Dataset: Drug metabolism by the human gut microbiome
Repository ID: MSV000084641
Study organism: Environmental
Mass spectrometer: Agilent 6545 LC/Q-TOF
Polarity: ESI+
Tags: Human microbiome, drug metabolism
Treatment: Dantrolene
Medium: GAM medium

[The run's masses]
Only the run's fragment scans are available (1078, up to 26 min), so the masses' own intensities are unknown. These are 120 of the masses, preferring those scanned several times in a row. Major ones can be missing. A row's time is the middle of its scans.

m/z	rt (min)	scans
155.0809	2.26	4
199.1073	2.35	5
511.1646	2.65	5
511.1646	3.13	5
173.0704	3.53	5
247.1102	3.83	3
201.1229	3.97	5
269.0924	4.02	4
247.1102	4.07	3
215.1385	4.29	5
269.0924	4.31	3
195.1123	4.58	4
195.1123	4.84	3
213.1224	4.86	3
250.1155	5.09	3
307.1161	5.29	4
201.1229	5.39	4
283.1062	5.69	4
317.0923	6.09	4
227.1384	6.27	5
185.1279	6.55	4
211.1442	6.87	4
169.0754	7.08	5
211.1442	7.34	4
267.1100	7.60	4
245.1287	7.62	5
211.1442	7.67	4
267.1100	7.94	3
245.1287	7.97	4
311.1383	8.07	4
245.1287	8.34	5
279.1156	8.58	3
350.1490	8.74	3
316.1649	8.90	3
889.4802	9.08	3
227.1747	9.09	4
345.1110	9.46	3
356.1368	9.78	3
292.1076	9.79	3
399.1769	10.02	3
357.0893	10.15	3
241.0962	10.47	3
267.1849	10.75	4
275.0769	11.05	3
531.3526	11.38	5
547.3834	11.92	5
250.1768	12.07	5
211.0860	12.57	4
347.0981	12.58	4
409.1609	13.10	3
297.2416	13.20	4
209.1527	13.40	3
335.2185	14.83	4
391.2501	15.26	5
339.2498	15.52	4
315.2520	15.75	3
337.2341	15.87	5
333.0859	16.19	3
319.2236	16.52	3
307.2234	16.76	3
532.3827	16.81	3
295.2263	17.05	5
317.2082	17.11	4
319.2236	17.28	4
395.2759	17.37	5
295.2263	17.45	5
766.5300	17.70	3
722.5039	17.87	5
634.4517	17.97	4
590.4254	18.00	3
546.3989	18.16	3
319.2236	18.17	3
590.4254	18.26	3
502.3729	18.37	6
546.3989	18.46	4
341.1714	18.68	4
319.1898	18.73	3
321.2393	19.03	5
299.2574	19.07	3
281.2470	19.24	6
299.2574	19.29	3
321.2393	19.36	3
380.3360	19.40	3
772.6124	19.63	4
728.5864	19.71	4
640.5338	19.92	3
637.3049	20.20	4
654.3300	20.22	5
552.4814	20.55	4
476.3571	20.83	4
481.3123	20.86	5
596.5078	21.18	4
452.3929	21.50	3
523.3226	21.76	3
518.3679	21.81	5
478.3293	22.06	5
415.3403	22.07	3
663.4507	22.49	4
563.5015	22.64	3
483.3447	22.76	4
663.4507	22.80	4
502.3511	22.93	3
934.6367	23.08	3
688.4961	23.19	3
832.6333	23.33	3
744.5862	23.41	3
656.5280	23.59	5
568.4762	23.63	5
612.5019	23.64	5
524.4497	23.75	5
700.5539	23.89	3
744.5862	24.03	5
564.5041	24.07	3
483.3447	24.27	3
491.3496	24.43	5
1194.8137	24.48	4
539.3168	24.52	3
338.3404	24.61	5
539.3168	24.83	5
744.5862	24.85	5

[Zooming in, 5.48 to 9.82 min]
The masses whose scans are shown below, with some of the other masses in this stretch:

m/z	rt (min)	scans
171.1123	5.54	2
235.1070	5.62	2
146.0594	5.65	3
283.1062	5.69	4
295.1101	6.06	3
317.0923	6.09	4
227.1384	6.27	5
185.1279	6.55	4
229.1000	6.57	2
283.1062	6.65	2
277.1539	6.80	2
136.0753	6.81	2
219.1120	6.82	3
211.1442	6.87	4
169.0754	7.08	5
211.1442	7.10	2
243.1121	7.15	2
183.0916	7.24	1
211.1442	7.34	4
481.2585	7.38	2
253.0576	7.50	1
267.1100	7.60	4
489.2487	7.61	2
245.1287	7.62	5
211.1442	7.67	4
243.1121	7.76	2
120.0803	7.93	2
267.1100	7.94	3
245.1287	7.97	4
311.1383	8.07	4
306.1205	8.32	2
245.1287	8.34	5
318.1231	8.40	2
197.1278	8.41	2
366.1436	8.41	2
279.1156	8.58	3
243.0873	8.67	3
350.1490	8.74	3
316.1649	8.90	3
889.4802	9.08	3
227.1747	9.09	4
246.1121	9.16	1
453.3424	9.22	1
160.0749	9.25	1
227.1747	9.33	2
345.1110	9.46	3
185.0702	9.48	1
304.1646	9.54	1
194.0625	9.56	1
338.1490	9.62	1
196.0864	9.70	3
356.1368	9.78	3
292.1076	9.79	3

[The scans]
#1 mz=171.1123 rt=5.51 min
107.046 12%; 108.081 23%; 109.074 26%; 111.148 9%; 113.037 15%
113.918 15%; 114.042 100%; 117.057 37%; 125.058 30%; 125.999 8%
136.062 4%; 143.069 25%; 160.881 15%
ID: Ion C8H15N2O2+, likely [M+H]+ of C8H14N2O2; structure open.
Chance of each structure for C8H11NO2 [M+NH4]+:
- Norfenefrine, NCC(O)c1cccc(O)c1 16%
- other 84%
Peak assignments:
- 125.058: C7H9O2+ loss of CH6N2
- 109.074: C6H9N2+ loss of C2H6O2
- 108.081: C7H10N+ loss of CH5NO2

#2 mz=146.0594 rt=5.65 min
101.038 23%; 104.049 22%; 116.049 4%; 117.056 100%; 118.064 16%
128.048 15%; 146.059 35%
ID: The ion is C9H8NO+.
Peak assignments:
- 146.059: precursor
- 128.048: C9H6N+ loss of H2O
- 118.064: C8H8N+ loss of CO
- 116.049: C8H6N+ loss of CH2O
- 104.049: C7H6N+ loss of C2H2O
- 101.038: C8H5+ loss of CH3NO

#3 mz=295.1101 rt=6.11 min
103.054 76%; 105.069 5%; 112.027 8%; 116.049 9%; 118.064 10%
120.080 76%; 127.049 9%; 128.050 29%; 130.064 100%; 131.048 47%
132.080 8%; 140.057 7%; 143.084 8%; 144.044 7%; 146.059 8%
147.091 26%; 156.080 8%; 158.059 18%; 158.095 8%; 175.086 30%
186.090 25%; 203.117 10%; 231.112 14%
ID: Ion C14H19N2O3S+, likely [M+H]+ of C14H18N2O3S; structure open. Class: Carboxylic acids and derivatives.
Peak assignments:
- 231.112: C13H15N2O2+ loss of CH4OS
- 203.117: C12H15N2O+ loss of C2H4O2S
- 186.090: C12H12NO+
- 175.086: C10H11N2O+
- 158.095: C11H12N+
- 158.059: C10H8NO+
- 156.080: C11H10N+
- 147.091: C9H11N2+
- 146.059: C9H8NO+
- 144.044: C9H6NO+
- 143.084: C11H11+
- 132.080: C9H10N+
- 131.048: C9H7O+
- 130.064: C9H8N+
- 128.050: C9H6N+
- 127.049: C5H7N2O2+
- 120.080: C8H10N+
- 118.064: C8H8N+
- 116.049: C8H6N+
- 105.069: C8H9+
- 103.054: C8H7+

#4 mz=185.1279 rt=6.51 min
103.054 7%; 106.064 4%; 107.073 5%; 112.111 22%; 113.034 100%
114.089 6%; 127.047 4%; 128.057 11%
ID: Ion C9H17N2O2+, likely [M+H]+ of C9H16N2O2; structure open.
Peak assignments:
- 114.089: C6H12NO+ loss of C3H5NO
- 113.034: C4H5N2O2+ loss of C5H12
- 112.111: C7H14N+ loss of C2H3NO2
- 106.064: C7H8N+
- 103.054: C8H7+

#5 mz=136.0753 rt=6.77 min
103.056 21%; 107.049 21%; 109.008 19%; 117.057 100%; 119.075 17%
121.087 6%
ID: The ion is C8H10NO+. Possibly formed in the source.
Peak assignments:
- 107.049: C7H7O+ loss of CH3N

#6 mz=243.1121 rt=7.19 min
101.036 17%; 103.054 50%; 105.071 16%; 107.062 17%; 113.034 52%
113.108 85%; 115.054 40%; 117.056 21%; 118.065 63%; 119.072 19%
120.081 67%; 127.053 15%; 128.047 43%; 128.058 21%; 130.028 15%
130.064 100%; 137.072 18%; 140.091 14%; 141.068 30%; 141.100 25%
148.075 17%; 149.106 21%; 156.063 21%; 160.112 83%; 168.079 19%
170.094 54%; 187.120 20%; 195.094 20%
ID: Ion C14H15N2O2+, likely [M+H]+ of C14H14N2O2; structure open. This scan alone may not settle the call.
Peak assignments:
- 168.079: C12H10N+ loss of C2H5NO2
- 160.112: C11H14N+ loss of C3HNO2
- 148.075: C9H10NO+ loss of C5H5NO
- 141.068: C11H9+
- 137.072: C7H9N2O+
- 130.064: C9H8N+
- 127.053: C10H7+
- 120.081: C8H10N+
- 118.065: C8H8N+
- 115.054: C9H7+
- 113.034: C4H5N2O2+
- 105.071: C8H9+
- 103.054: C8H7+

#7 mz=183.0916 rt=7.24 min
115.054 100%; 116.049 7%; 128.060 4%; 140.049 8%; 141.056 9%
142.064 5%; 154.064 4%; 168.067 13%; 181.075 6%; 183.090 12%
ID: Level 2: Harman | C12H10N2 | [M+H]+ | Cc1nccc2c1[nH]c1ccccc12. Compound class: Harmala alkaloids.
Peak assignments:
- 183.090: precursor
- 154.064: C11H8N+ loss of CH3N
- 142.064: C10H8N+ loss of C2H3N
- 140.049: C10H6N+ loss of C2H5N
- 116.049: C8H6N+ loss of C4H5N
- 115.054: C9H7+ loss of C3H4N2

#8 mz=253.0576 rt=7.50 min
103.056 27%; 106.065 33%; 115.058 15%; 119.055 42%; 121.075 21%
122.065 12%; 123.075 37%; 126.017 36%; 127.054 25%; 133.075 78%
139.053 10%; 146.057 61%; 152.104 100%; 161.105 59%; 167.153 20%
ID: Tentative formulas, best first: C10H13N4S2+, score 0.62. If right, neutral C10H12N4S2, [M+H]+. Assuming C10H13N4S2+: fragments: 161.105 C10H13N2+, 133.075 C8H9N2+, 121.075 C7H9N2+, 115.058 C6H11S+, 106.065 C7H8N+. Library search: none.

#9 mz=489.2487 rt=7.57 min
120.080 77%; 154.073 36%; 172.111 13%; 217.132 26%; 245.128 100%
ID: The ion is C28H33N4O4+. Class: Carboxylic acids and derivatives.
Peak assignments:
- 245.128: C14H17N2O2+
- 217.132: C13H17N2O+
- 172.111: C12H14N+
- 120.080: C8H10N+

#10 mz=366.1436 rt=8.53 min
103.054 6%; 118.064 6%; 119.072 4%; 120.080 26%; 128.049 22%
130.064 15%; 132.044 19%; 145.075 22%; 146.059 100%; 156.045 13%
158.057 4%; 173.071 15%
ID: Ion C20H20N3O4+, likely [M+H]+ of C20H19N3O4; structure open.
Chance of each structure for C20H19N3O4 [M+H]+:
- 2R, 3R-dioxeto-Cyclo-(L-Trp-Phe), O=C1NC(CC23OOC2Nc2ccccc23)C(=O)NC1Cc1ccccc1 8%
- Raistrickindole A, O=C1C(Cc2ccccc2)N=C(O)C2CC3(O)c4ccccc4NC3ON12 6%
- O=C1NC(CC2(O)C(=O)Nc3ccccc32)C(=O)NC1Cc1ccccc1 (in silico) 3%
- other 83%
Peak assignments:
- 173.071: C10H9N2O+
- 156.045: C10H6NO+
- 146.059: C9H8NO+
- 145.075: C9H9N2+
- 132.044: C8H6NO+
- 130.064: C9H8N+
- 128.049: C9H6N+
- 120.080: C8H10N+
- 118.064: C8H8N+
- 103.054: C8H7+

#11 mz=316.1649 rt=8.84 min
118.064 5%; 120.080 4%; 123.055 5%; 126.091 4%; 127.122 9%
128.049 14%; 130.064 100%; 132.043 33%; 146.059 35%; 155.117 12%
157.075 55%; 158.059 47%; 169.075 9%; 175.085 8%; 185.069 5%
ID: Ion C17H22N3O3+, likely [M+H]+ of C17H21N3O3; structure open. Class: Indoles and derivatives.
Chance of each structure for C17H21N3O3 [M+H]+:
- CC(C)CC1NC(=O)C2CC3(O)c4ccccc4NC3N2C1=O 47%
- CC(C)CC1NC(=O)C2CC3c4ccccc4NC3(O)N2C1=O (in silico) 4%
- CCC(C)C1NC(=O)C2CC3(O)c4ccccc4NC3N2C1=O (in silico) 3%
- other 46%
Peak assignments:
- 185.069: C11H9N2O+
- 175.085: C10H11N2O+
- 169.075: C11H9N2+
- 158.059: C10H8NO+
- 157.075: C10H9N2+
- 155.117: C8H15N2O+
- 146.059: C9H8NO+
- 132.043: C8H6NO+
- 130.064: C9H8N+
- 128.049: C9H6N+
- 127.122: C7H15N2+
- 126.091: C7H12NO+
- 123.055: C6H7N2O+
- 120.080: C8H10N+
- 118.064: C8H8N+

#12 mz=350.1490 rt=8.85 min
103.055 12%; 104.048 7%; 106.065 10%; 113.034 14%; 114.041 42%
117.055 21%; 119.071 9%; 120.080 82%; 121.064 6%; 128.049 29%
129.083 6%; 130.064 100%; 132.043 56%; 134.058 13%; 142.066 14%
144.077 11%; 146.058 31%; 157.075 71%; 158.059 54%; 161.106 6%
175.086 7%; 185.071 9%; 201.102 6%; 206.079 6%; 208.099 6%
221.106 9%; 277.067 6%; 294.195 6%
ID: Ion C20H20N3O3+, likely [M+H]+ of C20H19N3O3; structure open. Class: Indoles and derivatives.
Chance of each structure for C20H19N3O3 [M+H]+:
- O=C1NC(Cc2ccccc2)C(=O)N2C1CC1(O)c3ccccc3NC21 61%
- other 39%
Peak assignments:
- 221.106: C15H13N2+
- 206.079: C11H12NO3+
- 201.102: C12H13N2O+
- 185.071: C11H9N2O+
- 175.086: C10H11N2O+
- 161.106: C10H13N2+
- 158.059: C10H8NO+
- 157.075: C10H9N2+
- 144.077: C5H10N3O2+
- 132.043: C8H6NO+
- 130.064: C9H8N+
- 128.049: C9H6N+
- 121.064: C8H9O+
- 120.080: C8H10N+
- 117.055: C5H9O3+
- 113.034: C4H5N2O2+
- 106.065: C7H8N+
- 104.048: C7H6N+
- 103.055: C8H7+

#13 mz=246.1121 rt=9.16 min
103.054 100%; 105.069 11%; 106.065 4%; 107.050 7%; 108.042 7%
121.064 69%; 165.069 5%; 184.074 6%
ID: The ion is C14H16NO3+.
Peak assignments:
- 165.069: C13H9+
- 121.064: C8H9O+
- 107.050: C7H7O+
- 106.065: C7H8N+
- 105.069: C8H9+
- 103.054: C8H7+

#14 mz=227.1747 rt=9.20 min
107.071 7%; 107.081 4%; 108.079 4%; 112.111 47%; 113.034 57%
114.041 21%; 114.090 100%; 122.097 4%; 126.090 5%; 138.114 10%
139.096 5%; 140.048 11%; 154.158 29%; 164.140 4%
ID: The ion is C12H23N2O2+. Class: Carboxylic acids and derivatives.
Peak assignments:
- 154.158: C10H20N+ loss of C2H3NO2
- 126.090: C7H12NO+
- 114.090: C6H12NO+
- 113.034: C4H5N2O2+
- 112.111: C7H14N+
- 108.079: C7H10N+
- 107.081: C3H11N2O2+

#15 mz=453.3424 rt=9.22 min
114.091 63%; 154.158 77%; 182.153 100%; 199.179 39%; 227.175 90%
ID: The ion is C24H45N4O4+. Class: Carboxylic acids and derivatives.
Peak assignments:
- 227.175: C12H23N2O2+
- 199.179: C11H23N2O+
- 182.153: C11H20NO+
- 154.158: C10H20N+
- 114.091: C6H12NO+

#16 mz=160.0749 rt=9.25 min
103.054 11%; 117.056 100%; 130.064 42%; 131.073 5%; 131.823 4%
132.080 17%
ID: Ion C10H10NO+, likely [M+H]+ of C10H9NO; structure open.
Chance of each structure for C10H9NO [M+H]+:
- Indole-3-acetaldehyde, O=CCc1c[nH]c2ccccc12 14%
- other 86%
Peak assignments:
- 132.080: C9H10N+ loss of CO
- 130.064: C9H8N+ loss of CH2O
- 103.054: C8H7+ loss of C2H3NO

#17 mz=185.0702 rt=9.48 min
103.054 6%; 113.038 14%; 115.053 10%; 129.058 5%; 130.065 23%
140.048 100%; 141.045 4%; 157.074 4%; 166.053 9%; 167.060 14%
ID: Ion C11H9N2O+, likely [M+H]+ of C11H8N2O; structure open.
Chance of each structure for C11H8N2O [M+H]+:
- Oc1nccc2c1[nH]c1ccccc12 5%
- 2,9-dihydropyrido[3,4-b]indol-3-one, O=c1cc2c(c[nH]1)[nH]c1ccccc12 4%
- 2,5-dihydropyrido[4,3-b]indol-1-one, O=c1[nH]ccc2[nH]c3ccccc3c12 3%
- other 88%
Peak assignments:
- 167.060: C11H7N2+ loss of H2O
- 157.074: C10H9N2+ loss of CO
- 141.045: C9H5N2+ loss of C2H4O
- 140.048: C10H6N+ loss of CH3NO
- 130.065: C9H8N+ loss of C2HNO
- 115.053: C9H7+ loss of C2H2N2O
- 113.038: C9H5+ loss of C2H4N2O
- 103.054: C8H7+ loss of C3H2N2O

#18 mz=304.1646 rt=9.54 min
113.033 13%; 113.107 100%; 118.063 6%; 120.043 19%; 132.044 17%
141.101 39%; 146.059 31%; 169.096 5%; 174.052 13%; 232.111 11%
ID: Ion C16H22N3O3+, likely [M+H]+ of C16H21N3O3; structure open.
Chance of each structure for C16H21N3O3 [M+H]+:
- CC(C)CC1NC(=O)C(CC(=O)c2ccccc2N)NC1=O (in silico) 10%
- other 90%
Peak assignments:
- 169.096: C8H13N2O2+
- 146.059: C9H8NO+
- 141.101: C7H13N2O+
- 132.044: C8H6NO+
- 120.043: C7H6NO+
- 118.063: C8H8N+
- 113.107: C6H13N2+
- 113.033: C4H5N2O2+

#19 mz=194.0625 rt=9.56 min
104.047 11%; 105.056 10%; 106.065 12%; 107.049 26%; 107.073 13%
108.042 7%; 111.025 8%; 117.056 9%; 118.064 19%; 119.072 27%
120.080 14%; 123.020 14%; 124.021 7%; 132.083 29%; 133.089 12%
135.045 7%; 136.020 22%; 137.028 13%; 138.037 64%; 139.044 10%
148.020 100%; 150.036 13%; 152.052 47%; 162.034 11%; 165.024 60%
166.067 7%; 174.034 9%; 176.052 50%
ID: Ion formula probably C10H12NOS+.
Chance of each structure for C10H11NOS [M+H]+:
- 4-ethyl-1,4-benzothiazin-3-one, CCN1C(=O)CSc2ccccc21 15%
- other 85%
Peak assignments:
- 176.052: C10H10NS+ loss of H2O
- 166.067: C9H12NS+ loss of CO
- 152.052: C8H10NS+ loss of C2H2O
- 150.036: C8H8NS+ loss of C2H4O
- 148.020: C8H6NS+ loss of C2H6O
- 138.037: C7H8NS+ loss of C3H4O
- 136.020: C7H6NS+ loss of C3H6O
- 124.021: C6H6NS+ loss of C4H6O
- 120.080: C8H10N+ loss of C2H2OS
- 118.064: C8H8N+ loss of C2H4OS
- 111.025: C6H7S+ loss of C4H5NO
- 107.049: C7H7O+ loss of C3H5NS
- 106.065: C7H8N+ loss of C3H4OS

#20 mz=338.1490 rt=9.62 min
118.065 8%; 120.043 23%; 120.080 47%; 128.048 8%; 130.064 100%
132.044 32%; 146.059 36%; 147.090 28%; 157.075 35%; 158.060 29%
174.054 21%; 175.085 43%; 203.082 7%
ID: Ion C19H20N3O3+, likely [M+H]+ of C19H19N3O3; structure open.
Peak assignments:
- 203.082: C11H11N2O2+
- 175.085: C10H11N2O+
- 174.054: C10H8NO2+
- 158.060: C10H8NO+
- 157.075: C10H9N2+
- 147.090: C9H11N2+
- 146.059: C9H8NO+
- 132.044: C8H6NO+
- 130.064: C9H8N+
- 128.048: C9H6N+
- 120.080: C8H10N+
- 120.043: C7H6NO+
- 118.065: C8H8N+

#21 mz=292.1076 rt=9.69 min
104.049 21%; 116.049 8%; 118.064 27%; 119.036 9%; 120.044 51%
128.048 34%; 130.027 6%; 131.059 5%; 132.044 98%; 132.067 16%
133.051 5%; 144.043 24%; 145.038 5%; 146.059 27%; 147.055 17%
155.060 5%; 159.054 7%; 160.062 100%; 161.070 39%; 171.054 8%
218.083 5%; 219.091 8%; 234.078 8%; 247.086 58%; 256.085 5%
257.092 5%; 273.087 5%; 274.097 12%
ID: Ion C17H14N3O2+, likely [M+H]+ of C17H13N3O2; structure open.
Chance of each structure for C17H13N3O2 [M+H]+:
- O=C1Nc2ccccc2C1Cc1nc2ccccc2c(=O)[nH]1 (in silico) 13%
- O=c1c2ccccc2nc2n1C1Nc3ccccc3C1(O)C2 8%
- other 79%
Peak assignments:
- 274.097: C17H12N3O+ loss of H2O
- 256.085: C17H10N3+ loss of 2 H2O
- 247.086: C16H11N2O+ loss of CH3NO
- 219.091: C15H11N2+ loss of C2H3NO2
- 171.054: C10H7N2O+
- 161.070: C9H9N2O+
- 159.054: C9H7N2O+
- 155.060: C10H7N2+
- 147.055: C8H7N2O+
- 146.059: C9H8NO+
- 145.038: C8H5N2O+
- 144.043: C9H6NO+
- 132.044: C8H6NO+
- 131.059: C8H7N2+
- 128.048: C9H6N+
- 120.044: C7H6NO+
- 118.064: C8H8N+
- 116.049: C8H6N+
- 104.049: C7H6N+

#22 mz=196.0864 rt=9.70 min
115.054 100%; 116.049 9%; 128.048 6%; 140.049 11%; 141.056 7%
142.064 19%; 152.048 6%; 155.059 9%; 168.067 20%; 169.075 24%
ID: The ion is C12H10N3+.
Peak assignments:
- 169.075: C11H9N2+ loss of HCN
- 155.059: C10H7N2+ loss of C2H3N
- 152.048: C11H6N+ loss of CH4N2
- 142.064: C10H8N+ loss of C2H2N2
- 140.049: C10H6N+ loss of C2H4N2
- 128.048: C9H6N+ loss of C3H4N2
- 116.049: C8H6N+ loss of C4H4N2
- 115.054: C9H7+ loss of C3H3N3

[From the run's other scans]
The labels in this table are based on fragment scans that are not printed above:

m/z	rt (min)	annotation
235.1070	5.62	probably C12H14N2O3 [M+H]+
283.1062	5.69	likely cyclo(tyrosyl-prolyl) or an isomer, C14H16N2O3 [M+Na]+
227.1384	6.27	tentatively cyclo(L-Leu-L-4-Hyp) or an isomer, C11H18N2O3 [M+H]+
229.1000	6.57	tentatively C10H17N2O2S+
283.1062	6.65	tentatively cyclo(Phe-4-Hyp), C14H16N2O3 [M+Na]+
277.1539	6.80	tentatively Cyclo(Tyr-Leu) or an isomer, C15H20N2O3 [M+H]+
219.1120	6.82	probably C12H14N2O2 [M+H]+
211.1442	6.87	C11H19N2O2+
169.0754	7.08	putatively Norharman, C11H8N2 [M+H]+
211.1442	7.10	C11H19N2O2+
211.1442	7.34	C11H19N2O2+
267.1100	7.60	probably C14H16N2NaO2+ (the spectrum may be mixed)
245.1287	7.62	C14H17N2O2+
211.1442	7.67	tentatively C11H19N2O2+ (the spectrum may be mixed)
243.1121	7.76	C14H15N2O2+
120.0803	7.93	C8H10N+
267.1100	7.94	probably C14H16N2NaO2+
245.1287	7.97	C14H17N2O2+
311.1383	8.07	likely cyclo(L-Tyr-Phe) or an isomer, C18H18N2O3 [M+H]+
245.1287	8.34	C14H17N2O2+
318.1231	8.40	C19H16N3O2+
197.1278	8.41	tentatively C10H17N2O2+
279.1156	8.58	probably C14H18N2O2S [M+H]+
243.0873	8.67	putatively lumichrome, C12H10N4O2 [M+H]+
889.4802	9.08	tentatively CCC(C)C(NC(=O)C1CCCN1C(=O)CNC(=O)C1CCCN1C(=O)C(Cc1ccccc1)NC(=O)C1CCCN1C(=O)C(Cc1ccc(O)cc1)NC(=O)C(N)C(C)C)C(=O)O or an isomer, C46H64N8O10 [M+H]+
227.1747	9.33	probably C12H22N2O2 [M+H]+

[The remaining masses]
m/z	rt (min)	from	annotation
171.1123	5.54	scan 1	probably C8H14N2O2 [M+H]+
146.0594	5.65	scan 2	C9H8NO+
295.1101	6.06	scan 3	probably C14H18N2O3S [M+H]+
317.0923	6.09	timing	probably [M+Na]+ of the molecule that gives 295.1101 (C14H18N2O3S)
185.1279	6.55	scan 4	probably C9H16N2O2 [M+H]+
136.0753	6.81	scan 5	C8H10NO+
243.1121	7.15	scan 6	probably C14H14N2O2 [M+H]+
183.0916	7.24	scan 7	putatively Harman, C12H10N2 [M+H]+
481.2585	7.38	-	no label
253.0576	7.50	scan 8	no label
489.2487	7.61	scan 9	C28H33N4O4+
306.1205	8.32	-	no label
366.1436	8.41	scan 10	probably C20H19N3O4 [M+H]+
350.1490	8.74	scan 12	probably C20H19N3O3 [M+H]+
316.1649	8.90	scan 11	probably C17H21N3O3 [M+H]+
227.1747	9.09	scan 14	C12H23N2O2+
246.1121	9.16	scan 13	C14H16NO3+
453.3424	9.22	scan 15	C24H45N4O4+
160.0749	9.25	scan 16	probably C10H9NO [M+H]+
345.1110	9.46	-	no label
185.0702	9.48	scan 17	probably C11H8N2O [M+H]+
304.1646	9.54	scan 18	probably C16H21N3O3 [M+H]+
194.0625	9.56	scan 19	tentatively C10H12NOS+
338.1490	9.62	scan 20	probably C19H19N3O3 [M+H]+
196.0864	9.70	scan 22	C12H10N3+
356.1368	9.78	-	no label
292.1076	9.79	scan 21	probably C17H13N3O2 [M+H]+

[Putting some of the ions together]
- At 6.06 min, 2 masses probably come from one molecule, C14H18N2O3S: 295.1101 [M+H]+ and 317.0923 [M+Na]+.